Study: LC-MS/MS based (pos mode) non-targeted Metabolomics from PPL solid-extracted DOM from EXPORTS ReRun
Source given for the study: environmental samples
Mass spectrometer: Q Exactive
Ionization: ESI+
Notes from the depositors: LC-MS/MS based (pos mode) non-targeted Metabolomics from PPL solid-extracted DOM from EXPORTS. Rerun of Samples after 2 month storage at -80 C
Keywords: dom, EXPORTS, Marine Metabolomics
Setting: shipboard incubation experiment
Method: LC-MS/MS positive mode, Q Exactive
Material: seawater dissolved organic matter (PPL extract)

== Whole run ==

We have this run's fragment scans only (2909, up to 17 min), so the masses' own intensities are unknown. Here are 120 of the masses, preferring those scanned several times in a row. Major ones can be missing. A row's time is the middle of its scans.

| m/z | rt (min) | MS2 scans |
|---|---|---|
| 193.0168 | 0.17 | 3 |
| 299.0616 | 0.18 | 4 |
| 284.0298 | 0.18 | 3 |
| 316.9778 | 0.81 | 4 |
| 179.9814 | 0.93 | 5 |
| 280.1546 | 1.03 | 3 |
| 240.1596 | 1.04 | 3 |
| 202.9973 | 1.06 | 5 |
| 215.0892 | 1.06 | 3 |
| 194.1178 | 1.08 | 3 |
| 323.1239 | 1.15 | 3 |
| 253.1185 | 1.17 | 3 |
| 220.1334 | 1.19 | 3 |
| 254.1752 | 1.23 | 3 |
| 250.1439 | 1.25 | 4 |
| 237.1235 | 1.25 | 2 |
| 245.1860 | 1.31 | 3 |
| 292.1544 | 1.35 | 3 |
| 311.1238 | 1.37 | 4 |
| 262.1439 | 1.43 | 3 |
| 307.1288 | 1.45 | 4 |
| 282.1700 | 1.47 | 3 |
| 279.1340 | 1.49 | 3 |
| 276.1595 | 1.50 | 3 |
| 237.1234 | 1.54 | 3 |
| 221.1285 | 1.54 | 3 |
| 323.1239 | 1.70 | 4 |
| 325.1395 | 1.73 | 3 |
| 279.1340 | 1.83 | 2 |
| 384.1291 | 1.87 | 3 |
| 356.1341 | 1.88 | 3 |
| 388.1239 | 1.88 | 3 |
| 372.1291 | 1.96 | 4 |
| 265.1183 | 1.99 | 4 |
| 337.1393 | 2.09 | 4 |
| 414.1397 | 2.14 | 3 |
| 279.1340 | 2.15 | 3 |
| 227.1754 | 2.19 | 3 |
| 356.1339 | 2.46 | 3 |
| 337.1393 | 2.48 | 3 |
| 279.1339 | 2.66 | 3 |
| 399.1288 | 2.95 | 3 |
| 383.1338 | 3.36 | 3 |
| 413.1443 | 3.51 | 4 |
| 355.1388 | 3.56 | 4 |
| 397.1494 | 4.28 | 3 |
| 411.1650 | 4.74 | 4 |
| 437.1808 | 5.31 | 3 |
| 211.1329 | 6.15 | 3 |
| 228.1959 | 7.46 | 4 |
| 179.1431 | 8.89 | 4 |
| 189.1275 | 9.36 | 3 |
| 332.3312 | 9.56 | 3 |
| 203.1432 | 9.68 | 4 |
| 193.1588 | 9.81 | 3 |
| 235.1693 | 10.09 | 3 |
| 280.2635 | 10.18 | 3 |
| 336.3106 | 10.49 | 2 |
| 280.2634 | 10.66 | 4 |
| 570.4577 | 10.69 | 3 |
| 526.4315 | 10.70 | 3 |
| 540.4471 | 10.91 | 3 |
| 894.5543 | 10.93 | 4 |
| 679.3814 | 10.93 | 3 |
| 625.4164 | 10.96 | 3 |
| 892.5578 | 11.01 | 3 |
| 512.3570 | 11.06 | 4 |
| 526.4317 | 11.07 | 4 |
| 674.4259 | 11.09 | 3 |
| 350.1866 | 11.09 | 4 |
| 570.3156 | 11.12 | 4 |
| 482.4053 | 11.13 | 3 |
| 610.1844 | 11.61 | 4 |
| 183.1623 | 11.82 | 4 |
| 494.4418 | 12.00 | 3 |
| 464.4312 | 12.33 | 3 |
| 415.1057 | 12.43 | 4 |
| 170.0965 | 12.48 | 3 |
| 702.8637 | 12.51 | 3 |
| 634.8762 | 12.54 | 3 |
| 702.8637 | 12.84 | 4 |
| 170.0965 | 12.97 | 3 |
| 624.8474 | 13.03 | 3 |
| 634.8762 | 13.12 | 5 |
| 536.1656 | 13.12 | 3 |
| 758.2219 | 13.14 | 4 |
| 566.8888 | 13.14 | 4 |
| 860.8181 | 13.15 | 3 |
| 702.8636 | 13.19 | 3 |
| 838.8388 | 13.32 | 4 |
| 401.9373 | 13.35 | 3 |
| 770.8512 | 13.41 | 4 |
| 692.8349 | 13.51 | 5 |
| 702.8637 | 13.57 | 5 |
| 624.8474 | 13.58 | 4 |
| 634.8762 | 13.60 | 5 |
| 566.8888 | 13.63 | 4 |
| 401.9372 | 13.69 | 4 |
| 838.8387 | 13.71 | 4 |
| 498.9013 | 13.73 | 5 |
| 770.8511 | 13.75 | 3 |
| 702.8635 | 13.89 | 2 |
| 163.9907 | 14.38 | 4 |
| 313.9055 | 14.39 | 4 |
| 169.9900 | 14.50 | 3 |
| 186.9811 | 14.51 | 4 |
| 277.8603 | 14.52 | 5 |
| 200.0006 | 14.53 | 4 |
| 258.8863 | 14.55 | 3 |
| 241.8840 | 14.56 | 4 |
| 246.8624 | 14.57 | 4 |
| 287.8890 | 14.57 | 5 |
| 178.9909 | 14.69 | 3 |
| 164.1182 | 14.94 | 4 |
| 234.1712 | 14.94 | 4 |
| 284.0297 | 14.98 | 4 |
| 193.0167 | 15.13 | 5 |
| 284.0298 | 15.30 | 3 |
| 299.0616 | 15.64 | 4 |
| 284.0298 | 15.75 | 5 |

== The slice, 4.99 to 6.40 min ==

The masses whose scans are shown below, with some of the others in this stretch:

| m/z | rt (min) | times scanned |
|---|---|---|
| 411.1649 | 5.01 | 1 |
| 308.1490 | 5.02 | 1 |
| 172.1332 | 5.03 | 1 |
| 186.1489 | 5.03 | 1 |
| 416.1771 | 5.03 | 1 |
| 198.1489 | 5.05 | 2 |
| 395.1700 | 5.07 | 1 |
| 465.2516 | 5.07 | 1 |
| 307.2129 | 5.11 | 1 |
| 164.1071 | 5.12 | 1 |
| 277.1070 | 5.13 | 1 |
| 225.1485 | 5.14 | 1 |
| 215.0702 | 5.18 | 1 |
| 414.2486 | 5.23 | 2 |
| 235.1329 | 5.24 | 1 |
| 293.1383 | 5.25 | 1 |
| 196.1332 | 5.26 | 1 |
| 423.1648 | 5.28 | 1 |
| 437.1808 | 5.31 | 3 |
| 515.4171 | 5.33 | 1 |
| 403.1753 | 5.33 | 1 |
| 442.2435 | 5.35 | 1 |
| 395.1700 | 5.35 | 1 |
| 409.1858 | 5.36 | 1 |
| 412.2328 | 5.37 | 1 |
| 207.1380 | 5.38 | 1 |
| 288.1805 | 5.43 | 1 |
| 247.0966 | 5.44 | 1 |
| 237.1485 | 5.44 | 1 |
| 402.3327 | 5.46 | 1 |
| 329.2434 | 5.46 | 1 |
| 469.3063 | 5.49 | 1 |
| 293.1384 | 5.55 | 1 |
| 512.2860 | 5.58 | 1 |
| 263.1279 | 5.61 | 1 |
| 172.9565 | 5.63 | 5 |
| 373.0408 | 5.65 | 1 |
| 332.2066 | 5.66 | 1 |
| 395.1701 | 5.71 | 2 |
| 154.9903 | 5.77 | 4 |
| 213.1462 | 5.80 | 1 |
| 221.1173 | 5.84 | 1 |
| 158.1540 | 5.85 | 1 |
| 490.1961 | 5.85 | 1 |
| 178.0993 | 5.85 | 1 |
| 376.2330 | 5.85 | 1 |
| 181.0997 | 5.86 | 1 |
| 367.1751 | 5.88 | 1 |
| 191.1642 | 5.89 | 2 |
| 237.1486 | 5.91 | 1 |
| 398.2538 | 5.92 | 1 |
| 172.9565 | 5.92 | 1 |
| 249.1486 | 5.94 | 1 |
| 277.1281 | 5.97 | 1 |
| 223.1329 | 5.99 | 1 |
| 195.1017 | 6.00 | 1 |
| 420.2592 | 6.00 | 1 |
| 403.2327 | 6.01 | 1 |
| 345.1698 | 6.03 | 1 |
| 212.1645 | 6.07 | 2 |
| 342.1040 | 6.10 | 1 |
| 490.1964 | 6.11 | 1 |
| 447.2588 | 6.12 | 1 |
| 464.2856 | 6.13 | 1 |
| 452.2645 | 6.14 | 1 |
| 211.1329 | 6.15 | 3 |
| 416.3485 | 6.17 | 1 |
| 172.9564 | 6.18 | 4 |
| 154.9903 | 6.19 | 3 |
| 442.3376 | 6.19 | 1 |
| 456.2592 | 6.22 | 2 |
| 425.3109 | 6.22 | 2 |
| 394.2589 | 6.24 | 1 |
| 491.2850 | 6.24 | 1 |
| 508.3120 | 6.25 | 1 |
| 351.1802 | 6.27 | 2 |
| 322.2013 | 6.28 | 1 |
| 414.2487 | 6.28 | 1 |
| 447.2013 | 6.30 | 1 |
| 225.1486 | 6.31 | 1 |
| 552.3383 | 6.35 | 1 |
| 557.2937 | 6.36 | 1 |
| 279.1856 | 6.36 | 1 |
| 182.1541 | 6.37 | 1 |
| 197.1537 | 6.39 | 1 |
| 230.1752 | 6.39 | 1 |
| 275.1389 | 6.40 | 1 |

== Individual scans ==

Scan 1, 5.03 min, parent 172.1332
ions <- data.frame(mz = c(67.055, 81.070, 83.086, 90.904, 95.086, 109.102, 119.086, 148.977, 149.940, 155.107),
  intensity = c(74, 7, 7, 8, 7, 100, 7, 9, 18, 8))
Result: Likely formula C9H14O2 ([M+NH4]+, ion C9H18NO2+).
Assigned peaks:
67.055: C5H7+
81.070: C6H9+ loss of C3H9NO2
83.086: C6H11+ loss of C3H7NO2
95.086: C7H11+ loss of C2H7NO2
109.102: C8H13+ loss of CH5NO2
119.086: C9H11+ loss of 2 H2O + NH3
155.107: C9H15O2+ loss of NH3

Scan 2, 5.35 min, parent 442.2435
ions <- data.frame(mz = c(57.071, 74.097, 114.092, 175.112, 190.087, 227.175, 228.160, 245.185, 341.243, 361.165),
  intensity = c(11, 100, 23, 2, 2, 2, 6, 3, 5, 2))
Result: Ion formula probably C22H36NO8+. A better scan would help confirm this.
Assigned peaks:
57.071: C4H9+
228.160: C12H22NO3+

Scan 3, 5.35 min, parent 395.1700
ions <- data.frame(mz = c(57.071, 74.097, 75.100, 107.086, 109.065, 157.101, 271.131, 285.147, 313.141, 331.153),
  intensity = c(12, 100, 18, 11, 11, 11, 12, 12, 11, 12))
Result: The ion is C20H27O8+. A better scan would help confirm this.

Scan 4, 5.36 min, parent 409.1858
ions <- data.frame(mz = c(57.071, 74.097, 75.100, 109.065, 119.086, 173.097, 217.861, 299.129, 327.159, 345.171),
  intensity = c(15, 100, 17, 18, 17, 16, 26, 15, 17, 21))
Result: Ion formula probably C21H29O8+.
Assigned peaks:
57.071: C4H9+
109.065: C7H9O+
119.086: C9H11+
173.097: C12H13O+
299.129: C18H19O4+
345.171: C20H25O5+ loss of CH2O2 + H2O

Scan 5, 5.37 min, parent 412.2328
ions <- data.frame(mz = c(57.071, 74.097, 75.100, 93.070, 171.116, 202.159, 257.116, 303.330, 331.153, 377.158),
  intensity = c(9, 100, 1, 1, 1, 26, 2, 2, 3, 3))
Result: Formula candidates: C21H34NO7+, score 0.70. Under C21H34NO7+: fragments: 202.159 C14H20N+, 57.071 C4H9+.

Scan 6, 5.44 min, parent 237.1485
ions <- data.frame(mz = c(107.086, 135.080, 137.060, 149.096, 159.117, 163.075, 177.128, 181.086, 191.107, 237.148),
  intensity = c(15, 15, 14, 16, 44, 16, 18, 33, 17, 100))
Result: Likely formula C14H20O3 ([M+H]+, ion C14H21O3+).
Assigned peaks:
107.086: C8H11+
135.080: C9H11O+
137.060: C8H9O2+
149.096: C10H13O+ loss of C4H8O2
159.117: C12H15+ loss of C2H6O3
163.075: C10H11O2+ loss of C4H10O
177.128: C12H17O+ loss of C2H4O2
181.086: C10H13O3+ loss of C4H8
191.107: C12H15O2+ loss of C2H6O
237.148: C14H21O3+ (precursor)

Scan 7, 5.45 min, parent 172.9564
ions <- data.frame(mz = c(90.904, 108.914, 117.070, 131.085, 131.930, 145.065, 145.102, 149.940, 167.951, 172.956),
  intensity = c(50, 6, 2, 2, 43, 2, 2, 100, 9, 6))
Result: Reads as inorganic or metal-containing ion.

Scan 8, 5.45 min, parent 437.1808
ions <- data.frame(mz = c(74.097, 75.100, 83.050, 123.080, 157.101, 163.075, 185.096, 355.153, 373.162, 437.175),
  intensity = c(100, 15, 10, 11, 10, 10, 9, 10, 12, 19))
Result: The ion is C22H29O9+. A better scan would help confirm this. Some main peaks are unassigned, so the spectrum may be mixed.

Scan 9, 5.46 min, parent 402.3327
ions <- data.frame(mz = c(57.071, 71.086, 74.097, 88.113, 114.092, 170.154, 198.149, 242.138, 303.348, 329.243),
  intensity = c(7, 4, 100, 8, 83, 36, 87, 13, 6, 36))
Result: Formula candidates: C21H44N3O4+, score 0.24. By mass alone: 170.154 C10H20NO+, 114.092 C6H12NO+, 88.113 C5H14N+, 74.097 C4H12N+.

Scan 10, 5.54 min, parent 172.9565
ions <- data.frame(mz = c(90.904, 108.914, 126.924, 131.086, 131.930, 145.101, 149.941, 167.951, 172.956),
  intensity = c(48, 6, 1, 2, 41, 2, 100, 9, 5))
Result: Reads as inorganic or metal-containing ion.

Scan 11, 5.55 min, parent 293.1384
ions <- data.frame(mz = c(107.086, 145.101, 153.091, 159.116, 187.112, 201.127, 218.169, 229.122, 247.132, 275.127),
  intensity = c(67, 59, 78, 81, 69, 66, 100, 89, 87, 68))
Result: Likely formula C16H20O5 ([M+H]+, ion C16H21O5+).
Assigned peaks:
107.086: C8H11+
145.101: C11H13+
153.091: C9H13O2+
159.116: C12H15+
187.112: C13H15O+
201.127: C14H17O+ loss of C2H4O4

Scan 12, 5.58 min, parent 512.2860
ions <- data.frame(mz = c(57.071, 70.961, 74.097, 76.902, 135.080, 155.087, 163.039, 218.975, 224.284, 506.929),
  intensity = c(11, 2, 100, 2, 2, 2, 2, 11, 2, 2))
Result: Ion formula probably C26H42NO9+. Another ion of the same compound would help confirm this.
Assigned peaks:
57.071: C4H9+
74.097: C4H12N+

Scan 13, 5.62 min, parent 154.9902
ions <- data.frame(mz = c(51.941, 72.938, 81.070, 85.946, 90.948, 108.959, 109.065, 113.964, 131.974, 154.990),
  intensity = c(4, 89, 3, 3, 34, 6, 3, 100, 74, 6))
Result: Reads as inorganic or metal-containing ion.

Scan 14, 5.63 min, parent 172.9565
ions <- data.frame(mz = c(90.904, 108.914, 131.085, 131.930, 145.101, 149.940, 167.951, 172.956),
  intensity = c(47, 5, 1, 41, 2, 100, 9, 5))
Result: Reads as inorganic or metal-containing ion.

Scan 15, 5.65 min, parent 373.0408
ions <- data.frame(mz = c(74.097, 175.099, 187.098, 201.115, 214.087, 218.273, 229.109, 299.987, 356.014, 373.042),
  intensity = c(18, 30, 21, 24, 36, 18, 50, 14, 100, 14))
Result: Neutral losses: NH3 to 356.014. By mass alone: 74.097 C4H12N+.

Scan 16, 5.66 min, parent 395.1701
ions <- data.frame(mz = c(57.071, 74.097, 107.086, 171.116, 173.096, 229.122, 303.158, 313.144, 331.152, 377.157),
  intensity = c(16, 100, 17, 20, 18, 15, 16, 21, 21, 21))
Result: Likely formula C20H26O8 ([M+H]+, ion C20H27O8+).
Assigned peaks:
57.071: C4H9+
107.086: C8H11+
173.096: C12H13O+
229.122: C15H17O2+
313.144: C19H21O4+

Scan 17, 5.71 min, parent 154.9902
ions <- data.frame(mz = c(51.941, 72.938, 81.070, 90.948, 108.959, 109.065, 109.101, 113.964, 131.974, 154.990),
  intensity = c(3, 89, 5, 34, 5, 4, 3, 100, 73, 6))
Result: Reads as inorganic or metal-containing ion.

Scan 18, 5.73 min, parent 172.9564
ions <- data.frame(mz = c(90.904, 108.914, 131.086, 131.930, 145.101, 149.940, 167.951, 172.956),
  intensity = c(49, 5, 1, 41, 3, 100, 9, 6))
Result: Reads as inorganic or metal-containing ion.

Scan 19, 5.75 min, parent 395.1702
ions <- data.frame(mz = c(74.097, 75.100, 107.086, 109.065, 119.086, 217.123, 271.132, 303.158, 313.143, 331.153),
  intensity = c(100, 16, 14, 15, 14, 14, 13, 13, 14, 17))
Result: Likely formula C20H26O8 ([M+H]+, ion C20H27O8+).
Assigned peaks:
107.086: C8H11+
109.065: C7H9O+
119.086: C9H11+
217.123: C14H17O2+
Ranked candidates for C20H26O8 [M+H]+:
Glaucarubolone, CC1=CC(=O)C(O)C2(C)C1CC1OC(=O)C(O)C3C(C)C(O)C4(O)OCC13C42: 9%
CC1COC2C1C13OC4OC(=O)CC45C(C(C)(C)C)C(O)C(OC1=O)C35C2O: 4%
CC1COC2C(O)C34C5CC(C(C)(C)C)C36CC(=O)OC6OC4(C(=O)O5)C12O: 3%
other: 84%

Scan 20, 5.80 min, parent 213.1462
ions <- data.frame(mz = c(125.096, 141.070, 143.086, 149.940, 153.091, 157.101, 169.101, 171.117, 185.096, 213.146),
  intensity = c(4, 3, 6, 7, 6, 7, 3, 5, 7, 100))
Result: The ion is C10H22NaO3+. Another ion of the same compound would help confirm this.

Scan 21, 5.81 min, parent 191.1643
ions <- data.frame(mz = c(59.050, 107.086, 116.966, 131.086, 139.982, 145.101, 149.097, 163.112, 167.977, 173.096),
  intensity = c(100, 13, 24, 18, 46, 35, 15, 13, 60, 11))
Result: Likely formula C10H22O3 ([M+H]+, ion C10H23O3+). Some main peaks are unassigned, so the spectrum may be mixed.

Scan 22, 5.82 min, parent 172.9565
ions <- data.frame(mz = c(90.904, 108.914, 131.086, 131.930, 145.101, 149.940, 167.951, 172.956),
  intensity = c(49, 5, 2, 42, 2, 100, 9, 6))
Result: Reads as inorganic or metal-containing ion.

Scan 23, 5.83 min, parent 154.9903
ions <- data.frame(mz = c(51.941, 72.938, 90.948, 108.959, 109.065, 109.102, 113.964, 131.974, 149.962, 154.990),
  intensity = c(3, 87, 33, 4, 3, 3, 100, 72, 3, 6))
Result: Reads as inorganic or metal-containing ion.

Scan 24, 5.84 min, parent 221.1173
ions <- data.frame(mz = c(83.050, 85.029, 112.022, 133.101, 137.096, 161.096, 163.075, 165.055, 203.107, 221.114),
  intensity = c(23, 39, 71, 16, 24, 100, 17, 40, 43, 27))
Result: Likely formula C13H16O3 ([M+H]+, ion C13H17O3+).
Assigned peaks:
83.050: C5H7O+
85.029: C4H5O2+
133.101: C10H13+ loss of C3H4O3
137.096: C9H13O+ loss of C4H4O2
161.096: C11H13O+ loss of C2H4O2
163.075: C10H11O2+ loss of C3H6O
165.055: C9H9O3+ loss of C4H8
203.107: C13H15O2+ loss of H2O

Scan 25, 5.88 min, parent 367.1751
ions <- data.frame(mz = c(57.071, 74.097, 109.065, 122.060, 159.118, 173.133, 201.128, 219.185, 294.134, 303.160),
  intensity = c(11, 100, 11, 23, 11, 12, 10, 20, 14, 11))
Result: Likely formula C19H26O7 ([M+H]+, ion C19H27O7+). Some main peaks are unassigned, so the spectrum may be mixed.

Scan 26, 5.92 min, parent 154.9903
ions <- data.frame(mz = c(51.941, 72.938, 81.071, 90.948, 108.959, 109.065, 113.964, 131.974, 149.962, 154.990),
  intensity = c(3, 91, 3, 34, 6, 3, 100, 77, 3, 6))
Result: Reads as inorganic or metal-containing ion.

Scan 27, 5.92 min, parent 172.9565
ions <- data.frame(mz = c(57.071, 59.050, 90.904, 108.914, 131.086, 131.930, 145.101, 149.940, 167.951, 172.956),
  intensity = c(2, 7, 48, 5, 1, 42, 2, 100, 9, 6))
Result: Reads as inorganic or metal-containing ion.

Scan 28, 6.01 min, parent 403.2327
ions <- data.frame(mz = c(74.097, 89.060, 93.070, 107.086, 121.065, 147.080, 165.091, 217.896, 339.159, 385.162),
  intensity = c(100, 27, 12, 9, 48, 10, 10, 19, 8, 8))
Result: Ion formula probably C20H35O8+.

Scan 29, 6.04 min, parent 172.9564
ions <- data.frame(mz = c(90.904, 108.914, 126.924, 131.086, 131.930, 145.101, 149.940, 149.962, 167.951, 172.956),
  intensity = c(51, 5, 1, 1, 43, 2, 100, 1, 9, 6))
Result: Reads as inorganic or metal-containing ion.

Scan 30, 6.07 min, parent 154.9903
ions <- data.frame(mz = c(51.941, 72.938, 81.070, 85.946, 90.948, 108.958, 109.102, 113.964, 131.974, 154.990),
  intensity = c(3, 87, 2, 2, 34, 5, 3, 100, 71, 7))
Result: Reads as inorganic or metal-containing ion.

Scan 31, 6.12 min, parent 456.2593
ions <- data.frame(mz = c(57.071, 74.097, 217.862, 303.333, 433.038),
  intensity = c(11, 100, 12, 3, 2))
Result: Formula candidates: C23H38NO8+, score 0.35. By mass alone: 74.097 C4H12N+.

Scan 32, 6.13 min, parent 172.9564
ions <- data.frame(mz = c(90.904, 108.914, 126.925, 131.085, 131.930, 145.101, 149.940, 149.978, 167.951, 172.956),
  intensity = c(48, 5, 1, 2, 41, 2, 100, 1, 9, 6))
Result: Reads as inorganic or metal-containing ion.

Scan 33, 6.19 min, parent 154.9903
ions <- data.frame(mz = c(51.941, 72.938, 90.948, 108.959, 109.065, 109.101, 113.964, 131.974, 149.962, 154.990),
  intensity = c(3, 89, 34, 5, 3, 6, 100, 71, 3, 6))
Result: Reads as inorganic or metal-containing ion.

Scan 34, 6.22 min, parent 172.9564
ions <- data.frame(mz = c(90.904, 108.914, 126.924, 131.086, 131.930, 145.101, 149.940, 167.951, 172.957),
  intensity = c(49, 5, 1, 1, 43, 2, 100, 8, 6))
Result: Reads as inorganic or metal-containing ion.

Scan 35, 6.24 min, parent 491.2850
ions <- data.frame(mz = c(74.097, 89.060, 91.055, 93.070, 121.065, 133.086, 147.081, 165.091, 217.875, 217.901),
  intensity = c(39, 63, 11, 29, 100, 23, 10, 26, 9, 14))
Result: Likely OCCOCCOCCOCCOCCOCCOCCOCCOCCOc1ccccc1 (C24H42O10, [M+H]+).
Assigned peaks:
89.060: C4H9O2+ (piece *CCOCCO)
91.055: C7H7+
93.070: C7H9+
121.065: C8H9O+ (piece *CCOc1ccccc1)
133.086: C6H13O3+ (piece *CCOCCOCCO)
147.081: C10H11O+
165.091: C10H13O2+ (piece *CCOCCOc1ccccc1)
Ranked candidates for C24H42O10 [M+H]+:
OCCOCCOCCOCCOCCOCCOCCOCCOCCOc1ccccc1: 72%
other: 28%

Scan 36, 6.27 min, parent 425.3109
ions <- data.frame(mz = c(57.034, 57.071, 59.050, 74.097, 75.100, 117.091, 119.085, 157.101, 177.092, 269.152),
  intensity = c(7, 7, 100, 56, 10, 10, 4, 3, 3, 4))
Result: [M+H]+ of C21H44O8; a weak lead is CC(O)COCC(C)OCC(C)OCC(C)OCC(C)OCC(C)OCC(C)O or something close to it. Likely class: Organooxygen compounds.
Assigned peaks:
57.034: C3H5O+
57.071: C4H9+
59.050: C3H7O+
117.091: C6H13O2+

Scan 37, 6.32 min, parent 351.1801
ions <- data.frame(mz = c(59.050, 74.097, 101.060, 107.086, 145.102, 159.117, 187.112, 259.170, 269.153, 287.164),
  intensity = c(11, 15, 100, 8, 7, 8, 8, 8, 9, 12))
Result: Likely formula C19H26O6 ([M+H]+, ion C19H27O6+).
Assigned peaks:
59.050: C3H7O+
101.060: C5H9O2+
107.086: C8H11+
145.102: C11H13+
159.117: C12H15+
187.112: C13H15O+
259.170: C17H23O2+ loss of C2H4O4
287.164: C18H23O3+ loss of CH2O2 + H2O

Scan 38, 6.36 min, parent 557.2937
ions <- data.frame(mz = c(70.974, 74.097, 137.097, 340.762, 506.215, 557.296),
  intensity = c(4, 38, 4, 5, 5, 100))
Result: The ion is C26H46NaO11+. Another ion of the same compound would help confirm this.

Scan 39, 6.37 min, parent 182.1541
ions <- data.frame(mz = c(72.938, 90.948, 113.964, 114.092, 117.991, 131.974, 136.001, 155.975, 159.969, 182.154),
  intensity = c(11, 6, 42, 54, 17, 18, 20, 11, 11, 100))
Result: The ion is C11H20NO+.

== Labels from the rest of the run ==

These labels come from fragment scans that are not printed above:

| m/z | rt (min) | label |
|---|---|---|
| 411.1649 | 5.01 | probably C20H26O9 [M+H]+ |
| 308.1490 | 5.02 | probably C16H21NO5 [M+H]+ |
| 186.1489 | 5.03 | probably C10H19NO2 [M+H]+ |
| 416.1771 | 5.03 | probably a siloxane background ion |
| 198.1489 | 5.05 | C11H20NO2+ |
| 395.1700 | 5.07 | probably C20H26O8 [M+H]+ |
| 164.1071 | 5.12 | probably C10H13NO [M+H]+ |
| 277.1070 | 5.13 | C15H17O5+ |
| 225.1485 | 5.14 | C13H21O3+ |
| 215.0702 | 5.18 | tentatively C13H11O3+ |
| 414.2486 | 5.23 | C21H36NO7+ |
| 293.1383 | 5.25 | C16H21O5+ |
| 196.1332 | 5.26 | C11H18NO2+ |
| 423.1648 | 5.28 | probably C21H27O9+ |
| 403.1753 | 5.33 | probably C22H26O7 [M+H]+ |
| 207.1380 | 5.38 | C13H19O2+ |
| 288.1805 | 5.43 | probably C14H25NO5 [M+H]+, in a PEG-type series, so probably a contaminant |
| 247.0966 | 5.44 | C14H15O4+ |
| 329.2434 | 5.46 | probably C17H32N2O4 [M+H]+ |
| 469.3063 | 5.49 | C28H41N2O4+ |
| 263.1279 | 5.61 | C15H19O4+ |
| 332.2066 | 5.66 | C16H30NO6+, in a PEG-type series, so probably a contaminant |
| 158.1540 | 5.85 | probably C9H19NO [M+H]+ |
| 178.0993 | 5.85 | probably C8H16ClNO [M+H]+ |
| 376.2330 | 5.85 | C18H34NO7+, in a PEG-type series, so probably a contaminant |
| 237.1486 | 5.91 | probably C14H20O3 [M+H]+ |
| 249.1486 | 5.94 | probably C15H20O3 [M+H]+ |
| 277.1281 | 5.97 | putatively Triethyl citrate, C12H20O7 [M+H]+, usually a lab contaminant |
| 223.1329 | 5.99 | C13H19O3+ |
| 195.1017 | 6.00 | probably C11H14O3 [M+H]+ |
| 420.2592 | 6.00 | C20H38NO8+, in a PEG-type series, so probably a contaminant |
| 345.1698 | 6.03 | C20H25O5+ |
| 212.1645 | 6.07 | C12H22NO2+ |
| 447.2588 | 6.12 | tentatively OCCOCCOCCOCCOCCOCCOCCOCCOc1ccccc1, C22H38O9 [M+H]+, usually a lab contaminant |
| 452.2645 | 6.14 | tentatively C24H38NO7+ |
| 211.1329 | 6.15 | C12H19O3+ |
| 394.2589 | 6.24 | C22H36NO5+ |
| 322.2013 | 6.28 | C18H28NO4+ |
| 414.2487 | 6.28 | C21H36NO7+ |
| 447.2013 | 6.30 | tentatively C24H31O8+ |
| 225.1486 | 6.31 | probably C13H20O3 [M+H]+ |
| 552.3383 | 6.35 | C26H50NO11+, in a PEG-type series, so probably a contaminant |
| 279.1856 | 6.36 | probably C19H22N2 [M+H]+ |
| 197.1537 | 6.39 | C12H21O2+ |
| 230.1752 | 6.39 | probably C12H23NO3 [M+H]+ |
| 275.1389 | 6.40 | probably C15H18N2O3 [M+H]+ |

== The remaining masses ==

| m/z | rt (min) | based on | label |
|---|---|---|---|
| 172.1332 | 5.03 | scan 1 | probably C9H14O2 [M+NH4]+ |
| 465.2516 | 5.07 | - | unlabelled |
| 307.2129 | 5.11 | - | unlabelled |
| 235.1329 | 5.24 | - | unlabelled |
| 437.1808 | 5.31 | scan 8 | probably C22H29O9+ (the spectrum may be mixed) |
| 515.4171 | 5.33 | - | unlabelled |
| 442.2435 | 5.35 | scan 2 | tentatively C22H36NO8+ |
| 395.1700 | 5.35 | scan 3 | probably C20H27O8+ |
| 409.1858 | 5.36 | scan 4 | tentatively C21H29O8+ |
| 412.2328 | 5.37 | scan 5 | unlabelled |
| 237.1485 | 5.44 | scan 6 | probably C14H20O3 [M+H]+ |
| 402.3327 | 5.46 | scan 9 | unlabelled |
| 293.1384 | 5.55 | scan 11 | probably C16H20O5 [M+H]+ |
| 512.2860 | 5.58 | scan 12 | tentatively C26H42NO9+ |
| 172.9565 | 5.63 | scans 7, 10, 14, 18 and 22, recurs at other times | probably an inorganic or metal-containing ion (perhaps background, or a peak's tail) |
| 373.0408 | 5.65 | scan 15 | unlabelled |
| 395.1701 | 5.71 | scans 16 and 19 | probably C20H26O8 [M+H]+ |
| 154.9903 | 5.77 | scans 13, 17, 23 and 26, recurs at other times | probably an inorganic or metal-containing ion (perhaps background, or a peak's tail) |
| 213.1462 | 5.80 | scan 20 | probably C10H22NaO3+ |
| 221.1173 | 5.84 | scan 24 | probably C13H16O3 [M+H]+ |
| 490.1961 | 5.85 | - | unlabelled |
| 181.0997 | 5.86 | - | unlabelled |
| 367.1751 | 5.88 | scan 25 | probably C19H26O7 [M+H]+ (the spectrum may be mixed) |
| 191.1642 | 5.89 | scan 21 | probably C10H22O3 [M+H]+ (the spectrum may be mixed) |
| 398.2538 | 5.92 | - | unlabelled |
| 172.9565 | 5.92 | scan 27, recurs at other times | probably an inorganic or metal-containing ion (perhaps background, or a peak's tail) |
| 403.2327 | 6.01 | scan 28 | tentatively C20H35O8+ |
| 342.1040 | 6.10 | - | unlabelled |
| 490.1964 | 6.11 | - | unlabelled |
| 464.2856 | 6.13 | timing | probably [M+NH4]+ of the molecule that gives 447.2588 (tentatively OCCOCCOCCOCCOCCOCCOCCOCCOc1ccccc1), usually a lab contaminant |
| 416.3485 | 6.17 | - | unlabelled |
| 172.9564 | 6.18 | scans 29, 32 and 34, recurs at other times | probably an inorganic or metal-containing ion (perhaps background, or a peak's tail) |
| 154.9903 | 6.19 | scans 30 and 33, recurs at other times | probably an inorganic or metal-containing ion (perhaps background, or a peak's tail) |
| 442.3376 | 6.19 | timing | probably [M+NH4]+ of the molecule that gives 425.3109 (tentatively CC(O)COCC(C)OCC(C)OCC(C)OCC(C)OCC(C)OCC(C)O or an isomer), usually a lab contaminant |
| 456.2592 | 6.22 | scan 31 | unlabelled |
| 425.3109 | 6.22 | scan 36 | tentatively CC(O)COCC(C)OCC(C)OCC(C)OCC(C)OCC(C)OCC(C)O or an isomer, C21H44O8 [M+H]+, usually a lab contaminant |
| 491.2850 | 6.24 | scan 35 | likely OCCOCCOCCOCCOCCOCCOCCOCCOCCOc1ccccc1, C24H42O10 [M+H]+, usually a lab contaminant |
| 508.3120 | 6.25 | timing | probably [M+NH4]+ of the molecule that gives 491.2850 (likely OCCOCCOCCOCCOCCOCCOCCOCCOCCOc1ccccc1), usually a lab contaminant |
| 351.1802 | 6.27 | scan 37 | probably C19H26O6 [M+H]+ |
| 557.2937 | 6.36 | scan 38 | probably C26H46NaO11+ |
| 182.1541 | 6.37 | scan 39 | probably C11H20NO+ |

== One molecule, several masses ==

- At 6.12 min, 2 masses probably come from one molecule, tentatively OCCOCCOCCOCCOCCOCCOCCOCCOc1ccccc1 (C22H38O9), usually a lab contaminant: 447.2588 [M+H]+ and 464.2856 [M+NH4]+.
- At 6.22 min, 2 masses probably come from one molecule, tentatively CC(O)COCC(C)OCC(C)OCC(C)OCC(C)OCC(C)OCC(C)O or an isomer (C21H44O8), usually a lab contaminant: 425.3109 [M+H]+ and 442.3376 [M+NH4]+.
- At 6.24 min, 2 masses probably come from one molecule, likely OCCOCCOCCOCCOCCOCCOCCOCCOCCOc1ccccc1 (C24H42O10), usually a lab contaminant: 491.2850 [M+H]+ and 508.3120 [M+NH4]+.